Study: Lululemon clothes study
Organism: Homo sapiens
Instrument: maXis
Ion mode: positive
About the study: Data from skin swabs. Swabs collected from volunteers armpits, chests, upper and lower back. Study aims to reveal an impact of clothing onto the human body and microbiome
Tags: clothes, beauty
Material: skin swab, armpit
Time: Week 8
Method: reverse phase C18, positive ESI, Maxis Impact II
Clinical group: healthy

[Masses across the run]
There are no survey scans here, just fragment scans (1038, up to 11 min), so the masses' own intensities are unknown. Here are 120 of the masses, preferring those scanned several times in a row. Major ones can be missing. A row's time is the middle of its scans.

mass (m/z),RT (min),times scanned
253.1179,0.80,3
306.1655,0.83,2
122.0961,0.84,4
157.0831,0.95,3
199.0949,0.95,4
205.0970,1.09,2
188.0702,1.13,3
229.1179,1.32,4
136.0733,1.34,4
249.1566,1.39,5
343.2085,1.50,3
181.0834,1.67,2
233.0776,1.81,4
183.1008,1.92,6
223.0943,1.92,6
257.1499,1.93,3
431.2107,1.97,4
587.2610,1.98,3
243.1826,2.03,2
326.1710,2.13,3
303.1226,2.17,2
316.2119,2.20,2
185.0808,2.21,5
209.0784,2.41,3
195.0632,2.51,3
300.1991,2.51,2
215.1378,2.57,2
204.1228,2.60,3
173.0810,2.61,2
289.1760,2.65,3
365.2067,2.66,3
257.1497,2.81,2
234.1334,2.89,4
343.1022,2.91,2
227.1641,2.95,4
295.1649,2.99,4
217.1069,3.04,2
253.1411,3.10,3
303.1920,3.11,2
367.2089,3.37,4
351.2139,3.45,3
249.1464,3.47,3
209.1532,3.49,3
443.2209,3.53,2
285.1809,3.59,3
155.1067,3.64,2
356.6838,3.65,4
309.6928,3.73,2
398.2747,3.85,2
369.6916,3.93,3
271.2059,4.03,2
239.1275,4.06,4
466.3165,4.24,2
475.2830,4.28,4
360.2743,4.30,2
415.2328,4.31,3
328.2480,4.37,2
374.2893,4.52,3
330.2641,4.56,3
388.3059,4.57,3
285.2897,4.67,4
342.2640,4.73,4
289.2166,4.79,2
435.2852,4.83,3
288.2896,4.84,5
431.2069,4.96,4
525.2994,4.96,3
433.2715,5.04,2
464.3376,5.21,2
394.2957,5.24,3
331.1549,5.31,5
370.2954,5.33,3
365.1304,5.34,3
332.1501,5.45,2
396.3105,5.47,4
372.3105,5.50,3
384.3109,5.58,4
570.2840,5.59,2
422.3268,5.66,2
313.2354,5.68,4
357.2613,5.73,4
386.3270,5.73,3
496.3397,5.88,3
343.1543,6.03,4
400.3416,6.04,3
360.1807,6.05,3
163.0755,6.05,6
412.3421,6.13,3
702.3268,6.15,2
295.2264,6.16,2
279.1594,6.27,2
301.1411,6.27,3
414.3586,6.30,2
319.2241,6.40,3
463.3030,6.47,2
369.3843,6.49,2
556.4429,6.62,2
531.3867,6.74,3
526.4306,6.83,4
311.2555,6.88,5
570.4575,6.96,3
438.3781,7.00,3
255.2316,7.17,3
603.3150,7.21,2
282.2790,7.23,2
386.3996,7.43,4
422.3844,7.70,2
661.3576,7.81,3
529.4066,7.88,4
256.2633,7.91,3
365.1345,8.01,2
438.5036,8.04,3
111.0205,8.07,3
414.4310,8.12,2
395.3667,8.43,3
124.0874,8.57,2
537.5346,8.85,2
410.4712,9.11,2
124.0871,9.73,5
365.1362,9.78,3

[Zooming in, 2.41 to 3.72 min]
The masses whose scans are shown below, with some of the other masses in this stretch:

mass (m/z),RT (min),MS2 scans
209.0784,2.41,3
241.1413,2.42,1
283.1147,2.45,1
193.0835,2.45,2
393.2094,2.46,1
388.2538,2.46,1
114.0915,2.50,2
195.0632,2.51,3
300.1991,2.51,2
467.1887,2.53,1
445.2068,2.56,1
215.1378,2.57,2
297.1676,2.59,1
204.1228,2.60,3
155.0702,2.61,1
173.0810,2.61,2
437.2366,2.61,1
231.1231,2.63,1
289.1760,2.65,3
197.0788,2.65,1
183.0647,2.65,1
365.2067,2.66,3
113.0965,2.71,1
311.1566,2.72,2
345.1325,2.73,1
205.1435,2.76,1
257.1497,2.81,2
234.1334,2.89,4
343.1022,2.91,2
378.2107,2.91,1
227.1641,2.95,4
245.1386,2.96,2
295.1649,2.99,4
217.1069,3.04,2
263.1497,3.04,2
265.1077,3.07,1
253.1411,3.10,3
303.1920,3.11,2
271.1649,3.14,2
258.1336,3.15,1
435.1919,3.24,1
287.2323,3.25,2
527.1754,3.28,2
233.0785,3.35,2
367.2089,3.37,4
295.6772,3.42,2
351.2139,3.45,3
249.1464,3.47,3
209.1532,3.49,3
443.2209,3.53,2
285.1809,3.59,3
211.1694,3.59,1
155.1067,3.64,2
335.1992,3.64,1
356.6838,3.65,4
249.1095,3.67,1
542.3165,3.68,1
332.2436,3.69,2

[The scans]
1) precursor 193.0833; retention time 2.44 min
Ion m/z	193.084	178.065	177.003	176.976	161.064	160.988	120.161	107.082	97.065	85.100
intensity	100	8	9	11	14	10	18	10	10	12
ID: Tentative composition C9H14NaO3+. A better scan would help confirm this.

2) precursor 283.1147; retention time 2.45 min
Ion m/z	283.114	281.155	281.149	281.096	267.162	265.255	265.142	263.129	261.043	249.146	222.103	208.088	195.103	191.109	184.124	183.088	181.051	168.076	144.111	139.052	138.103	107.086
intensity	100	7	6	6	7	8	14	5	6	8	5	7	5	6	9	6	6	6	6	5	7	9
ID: Low-mass fragments fit 107.086 C8H11+. No formula scored well. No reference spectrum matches.

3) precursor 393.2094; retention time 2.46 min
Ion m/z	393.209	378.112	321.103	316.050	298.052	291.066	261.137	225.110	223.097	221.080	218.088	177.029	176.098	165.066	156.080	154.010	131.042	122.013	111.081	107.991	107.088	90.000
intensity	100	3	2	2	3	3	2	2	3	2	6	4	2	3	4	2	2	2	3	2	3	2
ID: The ion is C16H34NaO9+. This ion alone may not settle the call.

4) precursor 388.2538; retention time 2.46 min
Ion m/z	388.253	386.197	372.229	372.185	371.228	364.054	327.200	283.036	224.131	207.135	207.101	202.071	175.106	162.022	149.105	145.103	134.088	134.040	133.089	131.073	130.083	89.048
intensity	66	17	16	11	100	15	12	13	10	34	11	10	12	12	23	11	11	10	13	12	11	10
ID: The ion is C16H38NO9+. Class: Organooxygen compounds. A better scan would help confirm this.
Fragment ions:
  m/z 388.253 precursor
  m/z 371.228 C16H35O9+ (loss of NH3)
  m/z 327.200 C14H31O8+ (loss of C2H7NO)
  m/z 207.101 C12H15O3+
  m/z 202.071 C8H12NO5+
  m/z 145.103 C11H13+

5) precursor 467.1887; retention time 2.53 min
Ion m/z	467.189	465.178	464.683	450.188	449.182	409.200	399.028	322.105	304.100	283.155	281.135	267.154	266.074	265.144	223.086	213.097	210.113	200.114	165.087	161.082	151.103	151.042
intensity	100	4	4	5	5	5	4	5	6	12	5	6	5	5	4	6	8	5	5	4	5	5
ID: Tentative composition C21H32NaO10+. This ion alone may not settle the call.
Fragment ions:
  m/z 467.189 precursor
  m/z 449.182 C21H30NaO9+ (loss of H2O)
  m/z 283.155 C15H23O5+ (loss of C6H9NaO5)
  m/z 281.135 C13H22NaO5+ (loss of C8H10O5)
  m/z 267.154 C13H24NaO4+
  m/z 213.097 C7H17O7+
  m/z 165.087 C8H14NaO2+
  m/z 161.082 C7H13O4+

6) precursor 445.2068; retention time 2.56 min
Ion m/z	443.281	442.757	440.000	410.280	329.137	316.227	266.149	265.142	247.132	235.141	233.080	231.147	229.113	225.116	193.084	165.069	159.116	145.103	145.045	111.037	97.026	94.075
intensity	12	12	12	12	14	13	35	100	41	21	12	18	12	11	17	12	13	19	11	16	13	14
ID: Tentative composition C21H33O10+.
Fragment ions:
  m/z 329.137 C19H21O5+
  m/z 265.142 C15H21O4+ (loss of C6H12O6)
  m/z 247.132 C15H19O3+ (loss of C6H14O7)
  m/z 233.080 C13H13O4+
  m/z 193.084 C11H13O3+
  m/z 165.069 C13H9+
  m/z 159.116 C12H15+
  m/z 145.103 C11H13+

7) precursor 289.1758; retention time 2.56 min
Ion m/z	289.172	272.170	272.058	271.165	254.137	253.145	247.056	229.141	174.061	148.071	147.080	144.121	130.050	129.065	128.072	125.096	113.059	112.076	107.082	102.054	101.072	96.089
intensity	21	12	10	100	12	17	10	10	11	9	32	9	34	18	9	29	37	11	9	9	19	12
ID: Tentative composition C13H25N2O5+.
Chance of each structure for C13H24N2O5 [M+H]+:
  6% CCCCC(C)(O)CC(=O)NC(CCC(N)=O)C(=O)O
  5% 5-amino-2-(3-hydroxyoctanoylamino)-5-oxopentanoic acid, CCCCCC(O)CC(=O)NC(CCC(N)=O)C(=O)O (in silico)
  3% NC(=O)CCC(NC(=O)CCCCCCCO)C(=O)O (in silico)
  86% not listed
Fragment ions:
  m/z 271.165 C13H23N2O4+ (loss of H2O)
  m/z 254.137 C13H20NO4+ (loss of H2O + NH3)
  m/z 229.141 C12H21O4+ (loss of CH4N2O)
  m/z 147.080 C10H11O+
  m/z 130.050 C5H8NO3+ (loss of C8H17NO2)
  m/z 129.065 C5H9N2O2+ (loss of C8H16O3)
  m/z 128.072 C6H10NO2+ (loss of C7H15NO3)
  m/z 125.096 C8H13O+ (loss of C5H12N2O4)
  m/z 113.059 C6H9O2+ (loss of C7H16N2O3)
  m/z 112.076 C6H10NO+ (loss of C7H15NO4)
  m/z 107.082 C3H11N2O2+ (loss of C10H14O3)
  m/z 102.054 C4H8NO2+ (loss of C9H17NO3)
  m/z 101.072 C4H9N2O+ (loss of C9H16O4)

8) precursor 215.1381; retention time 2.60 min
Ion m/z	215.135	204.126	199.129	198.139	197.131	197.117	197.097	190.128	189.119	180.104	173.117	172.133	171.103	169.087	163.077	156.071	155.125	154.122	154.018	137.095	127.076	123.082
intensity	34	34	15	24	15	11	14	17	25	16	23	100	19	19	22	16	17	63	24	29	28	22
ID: Tentative composition C10H19N2O3+.
Fragment ions:
  m/z 180.104 C10H14NO2+ (loss of H2O + NH3)
  m/z 173.117 C9H17O3+ (loss of CH2N2)
  m/z 172.133 C9H18NO2+ (loss of HNCO)
  m/z 171.103 C9H15O3+ (loss of CH4N2)
  m/z 169.087 C9H13O3+ (loss of CH6N2)
  m/z 154.122 C9H16NO+ (loss of CH3NO2)
  m/z 137.095 C9H13O+ (loss of CH6N2O2)
  m/z 127.076 C7H11O2+ (loss of C3H8N2O)

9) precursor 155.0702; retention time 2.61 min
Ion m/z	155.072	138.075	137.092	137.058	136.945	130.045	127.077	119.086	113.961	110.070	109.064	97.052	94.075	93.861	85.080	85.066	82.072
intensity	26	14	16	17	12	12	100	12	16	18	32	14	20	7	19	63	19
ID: C8H11O3+; most likely C8H10O3 as [M+H]+. No structure assigned.
Chance of each structure for C8H10O3 [M+H]+:
  5% 5-(2-ethyloxiran-2-yl)-3H-furan-2-one, CCC1(C2=CCC(=O)O2)CO1
  5% 2-oxo-3-prop-1-en-2-yloxolane-3-carbaldehyde, C=C(C)C1(C=O)CCOC1=O
  4% 3-but-1-en-2-yloxolane-2,5-dione, C=C(CC)C1CC(=O)OC1=O
  86% not listed
Fragment ions:
  m/z 127.077 C7H11O2+ (loss of CO)
  m/z 109.064 C7H9O+ (loss of CH2O2)
  m/z 85.066 C5H9O+ (loss of C3H2O2)

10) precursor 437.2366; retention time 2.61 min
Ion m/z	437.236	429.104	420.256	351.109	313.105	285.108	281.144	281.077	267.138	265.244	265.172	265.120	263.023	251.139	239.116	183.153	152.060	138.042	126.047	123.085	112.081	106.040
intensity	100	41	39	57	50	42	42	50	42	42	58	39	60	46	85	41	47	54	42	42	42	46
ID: Tentative composition C18H38NaO10+. This ion alone may not settle the call. Much of the strong signal is not assigned to this ion.

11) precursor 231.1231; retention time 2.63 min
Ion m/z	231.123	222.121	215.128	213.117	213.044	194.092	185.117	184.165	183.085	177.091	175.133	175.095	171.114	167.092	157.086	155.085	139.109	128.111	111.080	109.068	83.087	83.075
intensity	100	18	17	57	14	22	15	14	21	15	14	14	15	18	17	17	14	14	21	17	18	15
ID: Tentative composition C11H19O5+. A better scan would help confirm this.

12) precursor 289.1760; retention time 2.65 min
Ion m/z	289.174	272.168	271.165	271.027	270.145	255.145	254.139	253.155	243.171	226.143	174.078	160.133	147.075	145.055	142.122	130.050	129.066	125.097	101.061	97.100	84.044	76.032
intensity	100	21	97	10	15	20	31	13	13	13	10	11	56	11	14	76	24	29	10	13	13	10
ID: C13H25N2O5+; most likely C13H24N2O5 as [M+H]+. No structure assigned. Class: Carboxylic acids and derivatives.
Chance of each structure for C13H24N2O5 [M+H]+:
  17% 5-amino-2-(3-hydroxyoctanoylamino)-5-oxopentanoic acid, CCCCCC(O)CC(=O)NC(CCC(N)=O)C(=O)O (in silico)
  6% CCCCC(C)(O)CC(=O)NC(CCC(N)=O)C(=O)O
  77% not listed
Fragment ions:
  m/z 289.174 precursor
  m/z 271.165 C13H23N2O4+ (loss of H2O)
  m/z 254.139 C13H20NO4+ (loss of H2O + NH3)
  m/z 253.155 C13H21N2O3+ (loss of 2 H2O)
  m/z 243.171 C12H23N2O3+ (loss of CH2O2)
  m/z 226.143 C12H20NO3+ (loss of CH5NO2)
  m/z 160.133 C8H18NO2+ (loss of C5H7NO3)
  m/z 147.075 C5H11N2O3+ (loss of C8H14O2)
  m/z 142.122 C8H16NO+ (loss of C5H9NO4)
  m/z 130.050 C5H8NO3+ (loss of C8H17NO2)
  m/z 129.066 C5H9N2O2+ (loss of C8H16O3)
  m/z 125.097 C8H13O+ (loss of C5H12N2O4)
  m/z 101.061 C5H9O2+ (loss of C8H16N2O3)
  m/z 97.100 C7H13+ (loss of C6H12N2O5)
  m/z 84.044 C4H6NO+

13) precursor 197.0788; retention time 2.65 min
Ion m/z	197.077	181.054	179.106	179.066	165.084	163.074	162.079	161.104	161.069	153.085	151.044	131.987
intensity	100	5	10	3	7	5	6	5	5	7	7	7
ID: The ion is C8H14NaO4+. This ion alone may not settle the call.

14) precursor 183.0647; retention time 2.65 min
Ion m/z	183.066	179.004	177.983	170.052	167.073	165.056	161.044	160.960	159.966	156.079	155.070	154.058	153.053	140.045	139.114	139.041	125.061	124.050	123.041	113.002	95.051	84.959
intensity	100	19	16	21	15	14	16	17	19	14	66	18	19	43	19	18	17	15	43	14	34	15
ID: C9H11O4+; most likely C9H10O4 as [M+H]+. No structure assigned.

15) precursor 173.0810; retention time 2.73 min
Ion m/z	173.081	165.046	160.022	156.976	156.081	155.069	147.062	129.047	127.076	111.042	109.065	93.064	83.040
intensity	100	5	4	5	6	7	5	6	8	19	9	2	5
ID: C8H13O4+; most likely C8H12O4 as [M+H]+. No structure assigned.
Fragment ions:
  m/z 173.081 precursor
  m/z 155.069 C8H11O3+ (loss of H2O)
  m/z 127.076 C7H11O2+ (loss of CH2O2)
  m/z 111.042 C6H7O2+ (loss of C2H6O2)
  m/z 109.065 C7H9O+ (loss of CH2O2 + H2O)

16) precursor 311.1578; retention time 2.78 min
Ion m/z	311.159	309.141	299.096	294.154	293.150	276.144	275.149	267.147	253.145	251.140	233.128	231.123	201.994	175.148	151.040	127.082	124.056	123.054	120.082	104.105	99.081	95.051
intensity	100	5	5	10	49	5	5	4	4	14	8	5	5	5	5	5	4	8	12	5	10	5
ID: Comes out with scan 12, and the two masses fit one molecule, C13H24N2O5, as [M+H]+ there and [M+Na]+ here. That would make the ion C13H24N2NaO5+.
Fragment ions:
  m/z 311.159 precursor
  m/z 293.150 C13H22N2NaO4+ (loss of H2O)
  m/z 251.140 C13H19N2O3+
  m/z 151.040 C8H7O3+
  m/z 120.082 C8H10N+
  m/z 99.081 C6H11O+

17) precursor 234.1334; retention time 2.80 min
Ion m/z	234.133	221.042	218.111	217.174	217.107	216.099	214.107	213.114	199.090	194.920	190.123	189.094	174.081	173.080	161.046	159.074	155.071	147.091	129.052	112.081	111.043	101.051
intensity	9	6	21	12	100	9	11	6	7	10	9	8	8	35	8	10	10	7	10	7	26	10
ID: The ion is C10H20NO5+.
Fragment ions:
  m/z 234.133 precursor
  m/z 217.107 C10H17O5+ (loss of NH3)
  m/z 173.080 C8H13O4+ (loss of C2H7NO)
  m/z 161.046 C6H9O5+ (loss of C4H11N)
  m/z 155.071 C8H11O3+
  m/z 111.043 C6H7O2+

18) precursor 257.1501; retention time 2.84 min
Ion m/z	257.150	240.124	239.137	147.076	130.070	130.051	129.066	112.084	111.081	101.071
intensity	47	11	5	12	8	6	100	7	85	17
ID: The ion is C12H21N2O4+. Class: Carboxylic acids and derivatives.
Fragment ions:
  m/z 257.150 precursor
  m/z 240.124 C12H18NO4+ (loss of NH3)
  m/z 239.137 C12H19N2O3+ (loss of H2O)
  m/z 147.076 C5H11N2O3+ (loss of C7H10O)
  m/z 130.051 C5H8NO3+ (loss of C7H13NO)
  m/z 129.066 C5H9N2O2+ (loss of C7H12O2)
  m/z 111.081 C7H11O+ (loss of C5H10N2O3)
  m/z 101.071 C4H9N2O+ (loss of C8H12O3)

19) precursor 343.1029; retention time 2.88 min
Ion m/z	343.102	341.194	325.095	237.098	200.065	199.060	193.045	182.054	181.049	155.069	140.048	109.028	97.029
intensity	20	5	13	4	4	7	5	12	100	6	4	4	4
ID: The ion is C15H19O9+.
Fragment ions:
  m/z 343.102 precursor
  m/z 325.095 C15H17O8+ (loss of H2O)
  m/z 199.060 C9H11O5+ (loss of C6H8O4)
  m/z 181.049 C9H9O4+ (loss of C6H10O5)
  m/z 155.069 C8H11O3+ (loss of C7H8O6)
  m/z 109.028 C6H5O2+
  m/z 97.029 C5H5O2+

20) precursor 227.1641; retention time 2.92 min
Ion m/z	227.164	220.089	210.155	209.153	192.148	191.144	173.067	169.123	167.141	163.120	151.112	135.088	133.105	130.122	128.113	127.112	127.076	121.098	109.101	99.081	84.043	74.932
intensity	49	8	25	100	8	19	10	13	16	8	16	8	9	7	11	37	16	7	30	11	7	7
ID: The ion is C13H23O3+.
Fragment ions:
  m/z 227.164 precursor
  m/z 209.153 C13H21O2+ (loss of H2O)
  m/z 191.144 C13H19O+ (loss of 2 H2O)
  m/z 169.123 C10H17O2+ (loss of C3H6O)
  m/z 151.112 C10H15O+ (loss of C3H8O2)
  m/z 127.112 C8H15O+ (loss of C5H8O2)
  m/z 127.076 C7H11O2+ (loss of C6H12O)
  m/z 109.101 C8H13+ (loss of C5H10O3)
  m/z 99.081 C6H11O+ (loss of C7H12O2)

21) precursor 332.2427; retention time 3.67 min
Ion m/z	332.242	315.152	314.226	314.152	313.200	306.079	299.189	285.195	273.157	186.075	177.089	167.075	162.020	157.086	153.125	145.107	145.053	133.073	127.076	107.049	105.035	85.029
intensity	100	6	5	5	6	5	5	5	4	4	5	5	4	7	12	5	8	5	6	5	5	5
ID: The ion is C17H34NO5+. A better scan would help confirm this.

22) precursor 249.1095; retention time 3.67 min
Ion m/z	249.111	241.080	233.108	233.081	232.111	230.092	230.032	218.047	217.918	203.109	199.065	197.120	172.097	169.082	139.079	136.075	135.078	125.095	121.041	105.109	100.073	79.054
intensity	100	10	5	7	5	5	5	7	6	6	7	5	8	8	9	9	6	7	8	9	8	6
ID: The ion is C12H18NaO4+. This ion alone may not settle the call.

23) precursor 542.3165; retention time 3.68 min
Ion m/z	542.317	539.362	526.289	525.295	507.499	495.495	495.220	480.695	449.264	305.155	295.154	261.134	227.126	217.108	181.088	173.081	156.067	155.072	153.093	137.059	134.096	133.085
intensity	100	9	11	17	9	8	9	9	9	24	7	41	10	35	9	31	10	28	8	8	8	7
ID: Tentative composition C24H48NO12+.
Chance of each structure for C24H47NO12 [M+H]+:
  15% NCCOCCOCCOCCOCCOCCOCCOCCOCCOC(=O)CCCCC(=O)O
  85% not listed
Fragment ions:
  m/z 542.317 precursor
  m/z 526.289 C23H44NO12+ (loss of CH4)
  m/z 525.295 C24H45O12+ (loss of NH3)
  m/z 295.154 C16H23O5+
  m/z 261.134 C12H21O6+
  m/z 227.126 C12H19O4+
  m/z 217.108 C10H17O5+
  m/z 181.088 C10H13O3+
  m/z 173.081 C8H13O4+
  m/z 156.067 C7H10NO3+
  m/z 155.072 C8H11O3+
  m/z 153.093 C9H13O2+
  m/z 137.059 C8H9O2+
  m/z 134.096 C9H12N+
  m/z 133.085 C6H13O3+

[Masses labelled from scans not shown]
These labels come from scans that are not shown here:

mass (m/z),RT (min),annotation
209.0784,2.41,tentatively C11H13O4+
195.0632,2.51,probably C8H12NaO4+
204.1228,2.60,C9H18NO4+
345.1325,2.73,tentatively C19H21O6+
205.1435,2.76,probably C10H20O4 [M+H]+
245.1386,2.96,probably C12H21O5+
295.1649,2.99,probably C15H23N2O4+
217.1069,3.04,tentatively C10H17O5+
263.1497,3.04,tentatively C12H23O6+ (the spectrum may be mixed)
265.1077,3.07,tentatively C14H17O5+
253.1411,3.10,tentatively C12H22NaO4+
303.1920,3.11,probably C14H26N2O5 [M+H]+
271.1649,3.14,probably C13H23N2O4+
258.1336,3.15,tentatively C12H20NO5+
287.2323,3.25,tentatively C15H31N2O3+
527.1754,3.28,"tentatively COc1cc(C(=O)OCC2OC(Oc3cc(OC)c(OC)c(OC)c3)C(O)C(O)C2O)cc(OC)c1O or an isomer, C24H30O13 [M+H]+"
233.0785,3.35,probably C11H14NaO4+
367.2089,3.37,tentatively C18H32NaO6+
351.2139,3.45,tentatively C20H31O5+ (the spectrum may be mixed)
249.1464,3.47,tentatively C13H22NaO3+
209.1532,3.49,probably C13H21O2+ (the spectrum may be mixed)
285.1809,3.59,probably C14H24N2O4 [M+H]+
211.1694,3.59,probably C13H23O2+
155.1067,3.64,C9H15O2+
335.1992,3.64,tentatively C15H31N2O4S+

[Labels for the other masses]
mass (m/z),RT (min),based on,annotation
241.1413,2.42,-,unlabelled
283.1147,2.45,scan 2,unlabelled
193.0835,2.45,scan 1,tentatively C9H14NaO3+
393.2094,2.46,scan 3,probably C16H34NaO9+
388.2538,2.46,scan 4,probably C16H38NO9+
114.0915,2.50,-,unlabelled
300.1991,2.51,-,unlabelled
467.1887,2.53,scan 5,tentatively C21H32NaO10+
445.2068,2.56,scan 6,tentatively C21H33O10+
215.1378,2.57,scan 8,tentatively C10H19N2O3+
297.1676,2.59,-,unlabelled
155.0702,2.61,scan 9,probably C8H10O3 [M+H]+
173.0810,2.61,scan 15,probably C8H12O4 [M+H]+
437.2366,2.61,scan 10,tentatively C18H38NaO10+ (the spectrum may be mixed)
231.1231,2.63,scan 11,tentatively C11H19O5+
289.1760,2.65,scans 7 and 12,probably C13H24N2O5 [M+H]+
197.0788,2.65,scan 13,probably C8H14NaO4+
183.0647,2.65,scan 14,probably C9H10O4 [M+H]+
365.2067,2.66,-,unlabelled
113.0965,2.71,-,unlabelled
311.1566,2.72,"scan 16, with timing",probably [M+Na]+ of the molecule that gives 289.1760 (C13H24N2O5)
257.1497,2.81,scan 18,C12H21N2O4+
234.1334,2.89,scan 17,C10H20NO5+
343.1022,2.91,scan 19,C15H19O9+
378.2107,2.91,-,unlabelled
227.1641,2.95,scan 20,C13H23O3+
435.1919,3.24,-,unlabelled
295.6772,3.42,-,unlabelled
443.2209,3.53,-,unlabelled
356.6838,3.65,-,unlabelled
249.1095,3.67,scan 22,probably C12H18NaO4+
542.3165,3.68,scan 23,tentatively C24H48NO12+
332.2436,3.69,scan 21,probably C17H34NO5+

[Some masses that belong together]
- At 2.65 min, 2 masses probably come from one molecule, C13H24N2O5: 289.1760 [M+H]+ and 311.1566 [M+Na]+.